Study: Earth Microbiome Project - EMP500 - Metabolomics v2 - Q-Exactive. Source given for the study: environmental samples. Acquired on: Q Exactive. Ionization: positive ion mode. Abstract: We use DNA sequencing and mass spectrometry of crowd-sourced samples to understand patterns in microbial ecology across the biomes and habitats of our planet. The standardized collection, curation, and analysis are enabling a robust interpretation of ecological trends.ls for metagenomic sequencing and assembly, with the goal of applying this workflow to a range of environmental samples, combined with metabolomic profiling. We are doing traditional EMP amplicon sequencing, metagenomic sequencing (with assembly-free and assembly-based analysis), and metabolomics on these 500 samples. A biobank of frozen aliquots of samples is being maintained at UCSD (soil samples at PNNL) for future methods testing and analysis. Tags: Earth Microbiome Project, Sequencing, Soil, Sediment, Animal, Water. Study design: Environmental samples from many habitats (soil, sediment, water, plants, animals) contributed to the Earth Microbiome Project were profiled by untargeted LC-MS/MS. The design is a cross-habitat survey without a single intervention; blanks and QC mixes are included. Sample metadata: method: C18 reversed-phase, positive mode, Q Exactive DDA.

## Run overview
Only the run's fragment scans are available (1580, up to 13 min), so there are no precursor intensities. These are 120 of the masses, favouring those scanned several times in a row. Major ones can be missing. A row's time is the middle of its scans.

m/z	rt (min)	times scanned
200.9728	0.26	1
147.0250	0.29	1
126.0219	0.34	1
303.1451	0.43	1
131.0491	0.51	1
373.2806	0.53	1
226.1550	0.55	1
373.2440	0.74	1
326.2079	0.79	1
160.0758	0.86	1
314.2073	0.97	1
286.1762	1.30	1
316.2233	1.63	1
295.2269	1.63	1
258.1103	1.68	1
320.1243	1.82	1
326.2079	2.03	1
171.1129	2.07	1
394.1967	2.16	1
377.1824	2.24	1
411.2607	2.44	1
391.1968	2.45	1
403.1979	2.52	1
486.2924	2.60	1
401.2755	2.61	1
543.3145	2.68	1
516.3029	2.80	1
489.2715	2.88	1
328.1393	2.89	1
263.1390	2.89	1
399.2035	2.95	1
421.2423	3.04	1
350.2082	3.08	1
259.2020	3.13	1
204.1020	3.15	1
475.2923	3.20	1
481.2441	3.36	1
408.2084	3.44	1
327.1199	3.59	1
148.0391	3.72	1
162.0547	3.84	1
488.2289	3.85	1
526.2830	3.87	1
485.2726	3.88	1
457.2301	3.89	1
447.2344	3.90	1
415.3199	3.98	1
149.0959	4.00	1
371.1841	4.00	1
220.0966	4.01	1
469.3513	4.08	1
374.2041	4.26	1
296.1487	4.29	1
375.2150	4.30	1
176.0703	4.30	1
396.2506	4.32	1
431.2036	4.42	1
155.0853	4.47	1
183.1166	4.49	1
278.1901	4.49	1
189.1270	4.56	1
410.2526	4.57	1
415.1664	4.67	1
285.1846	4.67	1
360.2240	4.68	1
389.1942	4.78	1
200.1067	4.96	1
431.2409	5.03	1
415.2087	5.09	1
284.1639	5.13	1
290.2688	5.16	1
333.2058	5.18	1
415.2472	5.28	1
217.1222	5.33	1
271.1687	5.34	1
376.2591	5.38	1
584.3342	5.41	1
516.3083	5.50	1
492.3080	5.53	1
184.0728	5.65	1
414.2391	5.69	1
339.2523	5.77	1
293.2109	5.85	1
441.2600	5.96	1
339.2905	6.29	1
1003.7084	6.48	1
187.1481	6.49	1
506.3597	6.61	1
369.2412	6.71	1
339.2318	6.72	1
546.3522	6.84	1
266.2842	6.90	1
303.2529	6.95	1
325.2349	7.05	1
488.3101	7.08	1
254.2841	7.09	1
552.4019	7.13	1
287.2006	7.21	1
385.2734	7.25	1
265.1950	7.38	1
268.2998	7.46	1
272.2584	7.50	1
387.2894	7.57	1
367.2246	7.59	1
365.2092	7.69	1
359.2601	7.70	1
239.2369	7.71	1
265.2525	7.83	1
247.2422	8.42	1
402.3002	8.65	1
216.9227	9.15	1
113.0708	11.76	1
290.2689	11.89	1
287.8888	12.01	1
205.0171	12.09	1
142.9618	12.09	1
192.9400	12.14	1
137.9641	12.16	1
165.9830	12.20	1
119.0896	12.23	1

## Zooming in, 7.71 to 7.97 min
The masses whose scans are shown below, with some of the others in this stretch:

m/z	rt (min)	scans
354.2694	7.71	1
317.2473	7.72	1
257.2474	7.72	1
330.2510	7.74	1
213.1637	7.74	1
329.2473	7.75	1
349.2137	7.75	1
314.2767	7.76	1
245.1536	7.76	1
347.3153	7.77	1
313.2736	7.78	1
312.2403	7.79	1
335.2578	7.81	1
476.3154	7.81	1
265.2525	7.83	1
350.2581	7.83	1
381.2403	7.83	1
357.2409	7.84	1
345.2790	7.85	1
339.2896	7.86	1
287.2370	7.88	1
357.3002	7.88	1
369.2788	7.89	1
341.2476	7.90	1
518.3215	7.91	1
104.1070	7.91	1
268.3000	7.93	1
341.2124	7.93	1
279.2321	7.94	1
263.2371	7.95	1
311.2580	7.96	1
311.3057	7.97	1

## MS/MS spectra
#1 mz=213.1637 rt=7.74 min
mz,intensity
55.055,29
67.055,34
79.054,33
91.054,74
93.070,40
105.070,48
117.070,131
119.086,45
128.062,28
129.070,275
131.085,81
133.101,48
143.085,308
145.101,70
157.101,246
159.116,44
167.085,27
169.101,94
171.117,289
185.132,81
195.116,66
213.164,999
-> The ion is C16H21+. Confidence 1.00.
Annotated peaks: 55.055 C4H7+ (loss of C12H14); 67.055 C5H7+ (loss of C11H14); 79.054 C6H7+ (loss of C10H14); 91.054 C7H7+ (loss of C9H14); 93.070 C7H9+ (loss of C9H12); 105.070 C8H9+ (loss of C8H12); 117.070 C9H9+ (loss of C7H12); 119.086 C9H11+ (loss of C7H10); 129.070 C10H9+ (loss of C6H12); 131.085 C10H11+ (loss of C6H10); 133.101 C10H13+ (loss of C6H8); 143.085 C11H11+ (loss of C5H10); 145.101 C11H13+ (loss of C5H8); 157.101 C12H13+ (loss of C4H8); 159.116 C12H15+ (loss of C4H6); 169.101 C13H13+ (loss of C3H8); 171.117 C13H15+ (loss of C3H6); 185.132 C14H17+ (loss of C2H4); 213.164 C16H21+ precursor

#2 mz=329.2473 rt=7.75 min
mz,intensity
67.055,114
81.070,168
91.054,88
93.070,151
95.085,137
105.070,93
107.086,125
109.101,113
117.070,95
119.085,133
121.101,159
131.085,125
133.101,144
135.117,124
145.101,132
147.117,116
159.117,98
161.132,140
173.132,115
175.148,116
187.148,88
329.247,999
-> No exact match. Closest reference: FA 20:4;O ([M+H-H2O]+ 303.2319), shifted by +26.0157 (+C2H2). (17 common, 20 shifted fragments) That gives C22H33O2+. Probably C2H2 more (two carbons and a double bond); the site is not known. The link is tentative.
Annotated peaks: 67.055 C5H7+; 81.070 C6H9+; 91.054 C7H7+; 93.070 C7H9+; 95.085 C7H11+; 105.070 C8H9+; 107.086 C8H11+; 109.101 C8H13+; 117.070 C9H9+; 119.085 C9H11+; 121.101 C9H13+; 131.085 C10H11+ (loss of C12H22O2); 133.101 C10H13+ (loss of C12H20O2); 135.117 C10H15+ (loss of C12H18O2); 145.101 C11H13+ (loss of C11H20O2); 147.117 C11H15+ (loss of C11H18O2); 159.117 C12H15+ (loss of C10H18O2); 161.132 C12H17+ (loss of C10H16O2); 173.132 C13H17+ (loss of C9H16O2); 175.148 C13H19+ (loss of C9H14O2); 187.148 C14H19+ (loss of C8H14O2); 329.247 C22H33O2+ precursor

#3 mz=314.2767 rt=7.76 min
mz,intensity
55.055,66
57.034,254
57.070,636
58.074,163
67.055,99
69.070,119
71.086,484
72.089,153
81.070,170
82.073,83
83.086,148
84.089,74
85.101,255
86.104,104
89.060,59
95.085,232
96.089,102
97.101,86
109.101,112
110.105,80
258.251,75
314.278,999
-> Tentative composition C19H37O3+. The selected precursor is its M+1 isotope peak. Confidence 0.85.

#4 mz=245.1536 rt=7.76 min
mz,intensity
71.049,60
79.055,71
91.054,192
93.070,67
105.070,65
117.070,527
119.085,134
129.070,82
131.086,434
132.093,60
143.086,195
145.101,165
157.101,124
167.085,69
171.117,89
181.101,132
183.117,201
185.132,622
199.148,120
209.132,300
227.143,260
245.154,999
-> The ion is C16H21O2+. Confidence 1.00.
Annotated peaks: 71.049 C4H7O+ (loss of C12H14O); 79.055 C6H7+ (loss of C10H14O2); 91.054 C7H7+ (loss of C9H14O2); 93.070 C7H9+ (loss of C9H12O2); 105.070 C8H9+ (loss of C8H12O2); 117.070 C9H9+ (loss of C7H12O2); 119.085 C9H11+ (loss of C7H10O2); 129.070 C10H9+ (loss of C6H12O2); 131.086 C10H11+ (loss of C6H10O2); 143.086 C11H11+ (loss of C5H10O2); 145.101 C11H13+ (loss of C5H8O2); 157.101 C12H13+ (loss of C4H8O2); 167.085 C13H11+; 171.117 C13H15+ (loss of C3H6O2); 181.101 C14H13+; 183.117 C14H15+ (loss of C2H6O2); 185.132 C14H17+ (loss of C2H4O2); 199.148 C15H19+ (loss of CH2O2); 209.132 C16H17+ (loss of 2 H2O); 227.143 C16H19O+ (loss of H2O); 245.154 C16H21O2+ precursor

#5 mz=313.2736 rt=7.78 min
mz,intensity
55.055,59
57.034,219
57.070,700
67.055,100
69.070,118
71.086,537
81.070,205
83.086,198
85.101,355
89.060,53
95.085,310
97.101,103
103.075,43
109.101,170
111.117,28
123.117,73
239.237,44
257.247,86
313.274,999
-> The ion is C19H37O3+. Confidence 1.00. Class: Glycerolipids.
Annotated peaks: 55.055 C4H7+; 57.034 C3H5O+; 57.070 C4H9+; 67.055 C5H7+; 69.070 C5H9+; 71.086 C5H11+; 81.070 C6H9+; 83.086 C6H11+; 85.101 C6H13+; 95.085 C7H11+; 97.101 C7H13+; 103.075 C5H11O2+; 109.101 C8H13+; 111.117 C8H15+; 123.117 C9H15+ (loss of C10H22O3); 239.237 C16H31O+ (loss of C3H6O2); 257.247 C16H33O2+ (loss of C3H4O); 313.274 C19H37O3+ precursor

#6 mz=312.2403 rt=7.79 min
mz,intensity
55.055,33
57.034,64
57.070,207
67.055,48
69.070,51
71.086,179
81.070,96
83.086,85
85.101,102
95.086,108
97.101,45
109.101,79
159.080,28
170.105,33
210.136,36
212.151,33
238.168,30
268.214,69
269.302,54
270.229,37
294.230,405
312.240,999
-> Losses from the precursor: H2O to 294.230. By mass alone: 109.101 C8H13+, 97.101 C7H13+, 95.086 C7H11+, 85.101 C6H13+, 83.086 C6H11+, 81.070 C6H9+, 71.086 C5H11+, 69.070 C5H9+, 67.055 C5H7+, 57.070 C4H9+, 57.034 C3H5O+, 55.055 C4H7+.

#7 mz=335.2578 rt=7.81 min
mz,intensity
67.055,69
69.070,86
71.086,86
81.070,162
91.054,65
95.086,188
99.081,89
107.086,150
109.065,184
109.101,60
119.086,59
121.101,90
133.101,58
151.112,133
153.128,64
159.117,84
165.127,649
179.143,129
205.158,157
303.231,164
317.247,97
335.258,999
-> The ion is C21H35O3+. Possibly formed in the source. Confidence 0.99.
Annotated peaks: 67.055 C5H7+; 69.070 C5H9+; 71.086 C5H11+; 81.070 C6H9+; 91.054 C7H7+; 95.086 C7H11+; 99.081 C6H11O+; 107.086 C8H11+; 109.065 C7H9O+; 109.101 C8H13+; 119.086 C9H11+; 121.101 C9H13+; 133.101 C10H13+; 151.112 C10H15O+ (loss of C11H20O2); 153.128 C10H17O+ (loss of C11H18O2); 159.117 C12H15+ (loss of C9H20O3); 165.127 C11H17O+ (loss of C10H18O2); 179.143 C12H19O+ (loss of C9H16O2); 205.158 C14H21O+ (loss of C7H14O2); 303.231 C20H31O2+ (loss of CH4O); 317.247 C21H33O2+ (loss of H2O); 335.258 C21H35O3+ precursor

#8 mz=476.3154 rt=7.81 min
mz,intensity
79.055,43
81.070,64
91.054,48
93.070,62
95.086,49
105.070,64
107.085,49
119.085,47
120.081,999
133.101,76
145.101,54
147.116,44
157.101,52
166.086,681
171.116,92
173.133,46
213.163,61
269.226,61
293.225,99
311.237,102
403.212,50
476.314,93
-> [M+H]+ of C31H41NO3. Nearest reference: FA 22:6 amide of phenylalanine; the fit is partial. Double-bond position and branching are not determined. Class: N-acyl amide.
Annotated peaks: 79.055 C6H7+; 81.070 C6H9+; 91.054 C7H7+; 93.070 C7H9+; 95.086 C7H11+; 105.070 C8H9+; 107.085 C8H11+; 119.085 C9H11+; 120.081 C8H10N+; 133.101 C10H13+; 145.101 C11H13+; 147.116 C11H15+; 157.101 C12H13+; 166.086 C9H12NO2+; 171.116 C13H15+; 173.133 C13H17+; 213.163 C16H21+; 311.237 C22H31O+ (loss of C9H11NO2); 476.314 C31H42NO3+ precursor

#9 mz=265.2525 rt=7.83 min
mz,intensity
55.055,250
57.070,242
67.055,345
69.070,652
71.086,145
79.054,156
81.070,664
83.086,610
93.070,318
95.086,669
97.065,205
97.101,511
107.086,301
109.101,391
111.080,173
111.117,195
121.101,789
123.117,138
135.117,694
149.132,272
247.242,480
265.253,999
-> The ion is C18H33O+. Confidence 1.00. Class: Fatty Acyls.
Annotated peaks: 55.055 C4H7+; 57.070 C4H9+; 67.055 C5H7+ (loss of C13H26O); 69.070 C5H9+ (loss of C13H24O); 71.086 C5H11+ (loss of C13H22O); 79.054 C6H7+ (loss of C12H26O); 81.070 C6H9+ (loss of C12H24O); 83.086 C6H11+ (loss of C12H22O); 93.070 C7H9+ (loss of C11H24O); 95.086 C7H11+ (loss of C11H22O); 97.065 C6H9O+ (loss of C12H24); 97.101 C7H13+ (loss of C11H20O); 107.086 C8H11+ (loss of C10H22O); 109.101 C8H13+ (loss of C10H20O); 111.080 C7H11O+ (loss of C11H22); 111.117 C8H15+ (loss of C10H18O); 121.101 C9H13+ (loss of C9H20O); 123.117 C9H15+ (loss of C9H18O); 135.117 C10H15+ (loss of C8H18O); 149.132 C11H17+ (loss of C7H16O); 247.242 C18H31+ (loss of H2O); 265.253 C18H33O+ precursor

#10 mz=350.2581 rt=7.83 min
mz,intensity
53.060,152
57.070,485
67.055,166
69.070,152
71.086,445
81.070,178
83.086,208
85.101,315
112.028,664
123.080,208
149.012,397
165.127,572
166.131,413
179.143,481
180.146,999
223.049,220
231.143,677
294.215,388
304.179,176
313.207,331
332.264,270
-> By mass alone: 85.101 C6H13+, 83.086 C6H11+, 81.070 C6H9+, 71.086 C5H11+, 69.070 C5H9+, 57.070 C4H9+.

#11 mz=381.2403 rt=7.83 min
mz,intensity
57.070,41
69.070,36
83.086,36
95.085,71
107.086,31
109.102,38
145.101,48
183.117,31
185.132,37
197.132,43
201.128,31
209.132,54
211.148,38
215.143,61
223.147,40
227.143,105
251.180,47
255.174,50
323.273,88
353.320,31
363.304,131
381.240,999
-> Tentative composition C23H34NaO3+. This ion alone may not settle the call. Confidence 0.55.
Annotated peaks: 57.070 C4H9+; 69.070 C5H9+; 83.086 C6H11+; 95.085 C7H11+; 107.086 C8H11+; 109.102 C8H13+; 145.101 C11H13+; 183.117 C14H15+ (loss of C9H19NaO3); 185.132 C14H17+ (loss of C9H17NaO3); 197.132 C15H17+ (loss of C8H17NaO3); 201.128 C14H17O+ (loss of C9H17NaO2); 209.132 C16H17+; 211.148 C16H19+ (loss of C7H15NaO3); 215.143 C15H19O+ (loss of C8H15NaO2); 223.147 C17H19+; 227.143 C16H19O+ (loss of C7H15NaO2); 251.180 C19H23+; 255.174 C18H23O+ (loss of C5H11NaO2); 381.240 C23H34NaO3+ precursor

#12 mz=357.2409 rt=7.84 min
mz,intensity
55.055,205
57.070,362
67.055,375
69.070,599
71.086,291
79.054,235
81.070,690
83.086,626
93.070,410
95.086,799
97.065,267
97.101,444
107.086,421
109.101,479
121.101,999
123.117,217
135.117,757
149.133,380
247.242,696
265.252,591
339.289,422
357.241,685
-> Tentative composition C23H33O3+. This scan alone may not settle the call. Confidence 0.58.
Annotated peaks: 55.055 C4H7+; 57.070 C4H9+; 67.055 C5H7+; 69.070 C5H9+; 71.086 C5H11+; 79.054 C6H7+; 81.070 C6H9+; 83.086 C6H11+; 93.070 C7H9+; 95.086 C7H11+; 97.065 C6H9O+; 97.101 C7H13+; 107.086 C8H11+; 109.101 C8H13+; 121.101 C9H13+; 123.117 C9H15+; 135.117 C10H15+; 149.133 C11H17+; 357.241 C23H33O3+ precursor

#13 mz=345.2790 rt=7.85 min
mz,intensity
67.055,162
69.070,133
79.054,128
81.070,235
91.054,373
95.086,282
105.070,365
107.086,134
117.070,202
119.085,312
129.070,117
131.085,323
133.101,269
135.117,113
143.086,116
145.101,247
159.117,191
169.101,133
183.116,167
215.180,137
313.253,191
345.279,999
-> The ion is C23H37O2+. Confidence 1.00.
Annotated peaks: 67.055 C5H7+; 69.070 C5H9+; 79.054 C6H7+; 81.070 C6H9+; 91.054 C7H7+; 95.086 C7H11+; 105.070 C8H9+; 107.086 C8H11+; 117.070 C9H9+; 119.085 C9H11+; 129.070 C10H9+; 131.085 C10H11+; 133.101 C10H13+; 135.117 C10H15+; 143.086 C11H11+; 145.101 C11H13+; 159.117 C12H15+ (loss of C11H22O2); 169.101 C13H13+; 183.116 C14H15+; 215.180 C16H23+ (loss of C7H14O2); 313.253 C22H33O+ (loss of CH4O); 345.279 C23H37O2+ precursor

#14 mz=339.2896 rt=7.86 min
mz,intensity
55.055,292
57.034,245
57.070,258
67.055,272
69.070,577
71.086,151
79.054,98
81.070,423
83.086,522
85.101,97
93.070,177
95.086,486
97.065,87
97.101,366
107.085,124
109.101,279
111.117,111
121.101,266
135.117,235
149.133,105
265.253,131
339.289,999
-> The ion is C21H39O3+. Confidence 1.00. Class: Glycerolipids.
Annotated peaks: 55.055 C4H7+; 57.034 C3H5O+; 57.070 C4H9+; 67.055 C5H7+; 69.070 C5H9+; 71.086 C5H11+; 79.054 C6H7+; 81.070 C6H9+; 83.086 C6H11+; 85.101 C6H13+; 93.070 C7H9+; 95.086 C7H11+; 97.065 C6H9O+; 97.101 C7H13+; 107.085 C8H11+; 109.101 C8H13+; 111.117 C8H15+; 121.101 C9H13+; 135.117 C10H15+; 149.133 C11H17+ (loss of C10H22O3); 265.253 C18H33O+ (loss of C3H6O2); 339.289 C21H39O3+ precursor

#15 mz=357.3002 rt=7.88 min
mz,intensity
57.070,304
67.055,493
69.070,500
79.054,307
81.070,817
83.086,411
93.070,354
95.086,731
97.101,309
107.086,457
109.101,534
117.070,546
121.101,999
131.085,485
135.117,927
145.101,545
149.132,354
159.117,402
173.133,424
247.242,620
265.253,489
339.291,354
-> [M+H]+ of MG 18:1, C21H40O4. Confidence 0.92.
Annotated peaks: 57.070 C4H9+; 67.055 C5H7+; 69.070 C5H9+; 79.054 C6H7+; 81.070 C6H9+; 83.086 C6H11+; 93.070 C7H9+; 95.086 C7H11+; 97.101 C7H13+; 107.086 C8H11+; 109.101 C8H13+; 117.070 C9H9+; 121.101 C9H13+; 131.085 C10H11+; 135.117 C10H15+; 145.101 C11H13+; 149.132 C11H17+; 159.117 C12H15+; 173.133 C13H17+; 247.242 C18H31+; 265.253 C18H33O+ (loss of C3H8O3); 339.291 C21H39O3+ (loss of H2O)

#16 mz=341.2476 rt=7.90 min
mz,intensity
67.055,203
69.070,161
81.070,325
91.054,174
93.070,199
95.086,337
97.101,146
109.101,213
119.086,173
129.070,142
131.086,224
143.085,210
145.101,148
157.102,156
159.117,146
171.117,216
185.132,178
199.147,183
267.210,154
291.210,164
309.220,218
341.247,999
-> The ion is C23H33O2+. Confidence 0.99.
Annotated peaks: 67.055 C5H7+; 69.070 C5H9+; 81.070 C6H9+; 91.054 C7H7+; 93.070 C7H9+; 95.086 C7H11+; 97.101 C7H13+; 109.101 C8H13+; 119.086 C9H11+; 129.070 C10H9+; 131.086 C10H11+; 143.085 C11H11+ (loss of C12H22O2); 145.101 C11H13+ (loss of C12H20O2); 157.102 C12H13+ (loss of C11H20O2); 159.117 C12H15+ (loss of C11H18O2); 171.117 C13H15+ (loss of C10H18O2); 185.132 C14H17+ (loss of C9H16O2); 199.147 C15H19+ (loss of C8H14O2); 267.210 C20H27+ (loss of C3H6O2); 291.210 C22H27+; 309.220 C22H29O+ (loss of CH4O); 341.247 C23H33O2+ precursor

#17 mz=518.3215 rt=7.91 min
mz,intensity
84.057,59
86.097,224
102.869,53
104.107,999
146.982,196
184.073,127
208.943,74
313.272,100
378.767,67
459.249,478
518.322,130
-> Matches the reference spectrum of LPC 16:0: C24H50NO7P, ion [M+Na]+. (lysophosphatidylcholine).
Annotated peaks: 86.097 C5H12N+; 104.107 C5H14NO+; 146.982 C2H5NaO4P+; 459.249 C21H41NaO7P+ (loss of C3H9N); 518.322 C24H50NNaO7P+ precursor

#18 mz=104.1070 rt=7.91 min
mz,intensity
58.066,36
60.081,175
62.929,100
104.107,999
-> Tentatively Choline, C[N+](C)(C)CCO (C5H14NO, [M]+). Confidence 0.62. Class: Organonitrogen compounds.
Possible structures for C5H14NO [M]+ (probability): Choline, C[N+](C)(C)CCO 62%; none of these 38%
Annotated peaks: 58.066 C3H8N+ (loss of C2H6O); 60.081 C3H10N+ (loss of C2H4O); 104.107 C5H14NO+ precursor

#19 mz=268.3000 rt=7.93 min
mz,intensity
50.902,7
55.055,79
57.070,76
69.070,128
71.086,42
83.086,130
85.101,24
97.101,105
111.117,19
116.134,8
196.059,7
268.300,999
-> The ion is C18H38N+. Confidence 1.00.
Annotated peaks: 55.055 C4H7+; 57.070 C4H9+; 69.070 C5H9+ (loss of C13H29N); 71.086 C5H11+ (loss of C13H27N); 83.086 C6H11+ (loss of C12H27N); 85.101 C6H13+ (loss of C12H25N); 97.101 C7H13+ (loss of C11H25N); 111.117 C8H15+ (loss of C10H23N); 268.300 C18H38N+ precursor

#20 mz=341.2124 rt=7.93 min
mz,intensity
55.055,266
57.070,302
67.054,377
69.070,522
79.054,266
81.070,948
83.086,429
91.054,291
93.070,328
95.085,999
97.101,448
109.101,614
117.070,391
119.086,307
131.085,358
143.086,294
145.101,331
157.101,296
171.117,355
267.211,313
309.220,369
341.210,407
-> Tentative composition C22H29O3+. This scan alone may not settle the call. Confidence 0.72.
Annotated peaks: 55.055 C4H7+; 57.070 C4H9+; 67.054 C5H7+; 69.070 C5H9+; 79.054 C6H7+; 81.070 C6H9+; 83.086 C6H11+; 91.054 C7H7+; 93.070 C7H9+; 95.085 C7H11+; 97.101 C7H13+; 109.101 C8H13+; 117.070 C9H9+; 119.086 C9H11+; 131.085 C10H11+; 143.086 C11H11+ (loss of C11H18O3); 145.101 C11H13+ (loss of C11H16O3); 157.101 C12H13+ (loss of C10H16O3); 171.117 C13H15+ (loss of C9H14O3); 267.211 C20H27+ (loss of C2H2O3); 341.210 C22H29O3+ precursor

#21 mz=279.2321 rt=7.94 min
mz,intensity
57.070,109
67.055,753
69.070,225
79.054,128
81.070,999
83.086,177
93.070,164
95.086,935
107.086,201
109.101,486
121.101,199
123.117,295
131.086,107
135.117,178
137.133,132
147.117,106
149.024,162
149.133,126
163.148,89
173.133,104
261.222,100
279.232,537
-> The ion is C18H31O2+. Confidence 1.00. Class: Fatty Acyls.
Annotated peaks: 57.070 C4H9+; 67.055 C5H7+; 69.070 C5H9+; 79.054 C6H7+; 81.070 C6H9+ (loss of C12H22O2); 83.086 C6H11+ (loss of C12H20O2); 93.070 C7H9+ (loss of C11H22O2); 95.086 C7H11+ (loss of C11H20O2); 107.086 C8H11+ (loss of C10H20O2); 109.101 C8H13+ (loss of C10H18O2); 121.101 C9H13+ (loss of C9H18O2); 123.117 C9H15+ (loss of C9H16O2); 131.086 C10H11+; 135.117 C10H15+ (loss of C8H16O2); 137.133 C10H17+ (loss of C8H14O2); 147.117 C11H15+ (loss of C7H16O2); 149.133 C11H17+ (loss of C7H14O2); 163.148 C12H19+ (loss of C6H12O2); 261.222 C18H29O+ (loss of H2O); 279.232 C18H31O2+ precursor

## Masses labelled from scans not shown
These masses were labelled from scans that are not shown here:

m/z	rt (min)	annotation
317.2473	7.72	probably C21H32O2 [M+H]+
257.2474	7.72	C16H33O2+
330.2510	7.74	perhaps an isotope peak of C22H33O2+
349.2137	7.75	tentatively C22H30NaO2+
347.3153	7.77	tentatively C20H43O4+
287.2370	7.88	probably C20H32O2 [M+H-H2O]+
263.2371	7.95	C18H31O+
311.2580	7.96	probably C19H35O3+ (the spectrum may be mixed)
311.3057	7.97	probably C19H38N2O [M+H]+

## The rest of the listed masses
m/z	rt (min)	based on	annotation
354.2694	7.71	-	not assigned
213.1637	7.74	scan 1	C16H21+
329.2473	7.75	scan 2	C22H33O2+
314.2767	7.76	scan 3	perhaps an isotope peak of C19H37O3+
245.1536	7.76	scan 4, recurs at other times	C16H21O2+ (perhaps background, or a peak's tail)
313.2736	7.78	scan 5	C19H37O3+
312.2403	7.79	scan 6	not assigned
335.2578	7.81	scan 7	C21H35O3+
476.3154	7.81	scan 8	tentatively FA 22:6 amide of phenylalanine or an isomer, C31H41NO3 [M+H]+
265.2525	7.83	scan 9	C18H33O+
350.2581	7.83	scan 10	not assigned
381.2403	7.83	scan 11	tentatively C23H34NaO3+
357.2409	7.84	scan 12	tentatively C23H33O3+
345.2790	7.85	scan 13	C23H37O2+
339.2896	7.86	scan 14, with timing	probably [M+H-H2O]+ of the molecule that gives 357.3002 (MG 18:1)
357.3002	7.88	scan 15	MG 18:1, C21H40O4 [M+H]+
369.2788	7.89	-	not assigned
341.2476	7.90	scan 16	C23H33O2+
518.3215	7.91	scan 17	putatively LPC 16:0, C24H50NO7P [M+Na]+
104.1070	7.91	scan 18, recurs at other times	tentatively Choline, C5H14NO [M]+ (perhaps background, or a peak's tail)
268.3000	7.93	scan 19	C18H38N+
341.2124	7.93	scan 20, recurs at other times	tentatively C22H29O3+ (perhaps background, or a peak's tail)
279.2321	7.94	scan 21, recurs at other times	C18H31O2+ (perhaps background, or a peak's tail)

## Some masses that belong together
- At 7.88 min, 2 masses probably come from one molecule, MG 18:1 (C21H40O4): 357.3002 [M+H]+ and 339.2896 [M+H-H2O]+.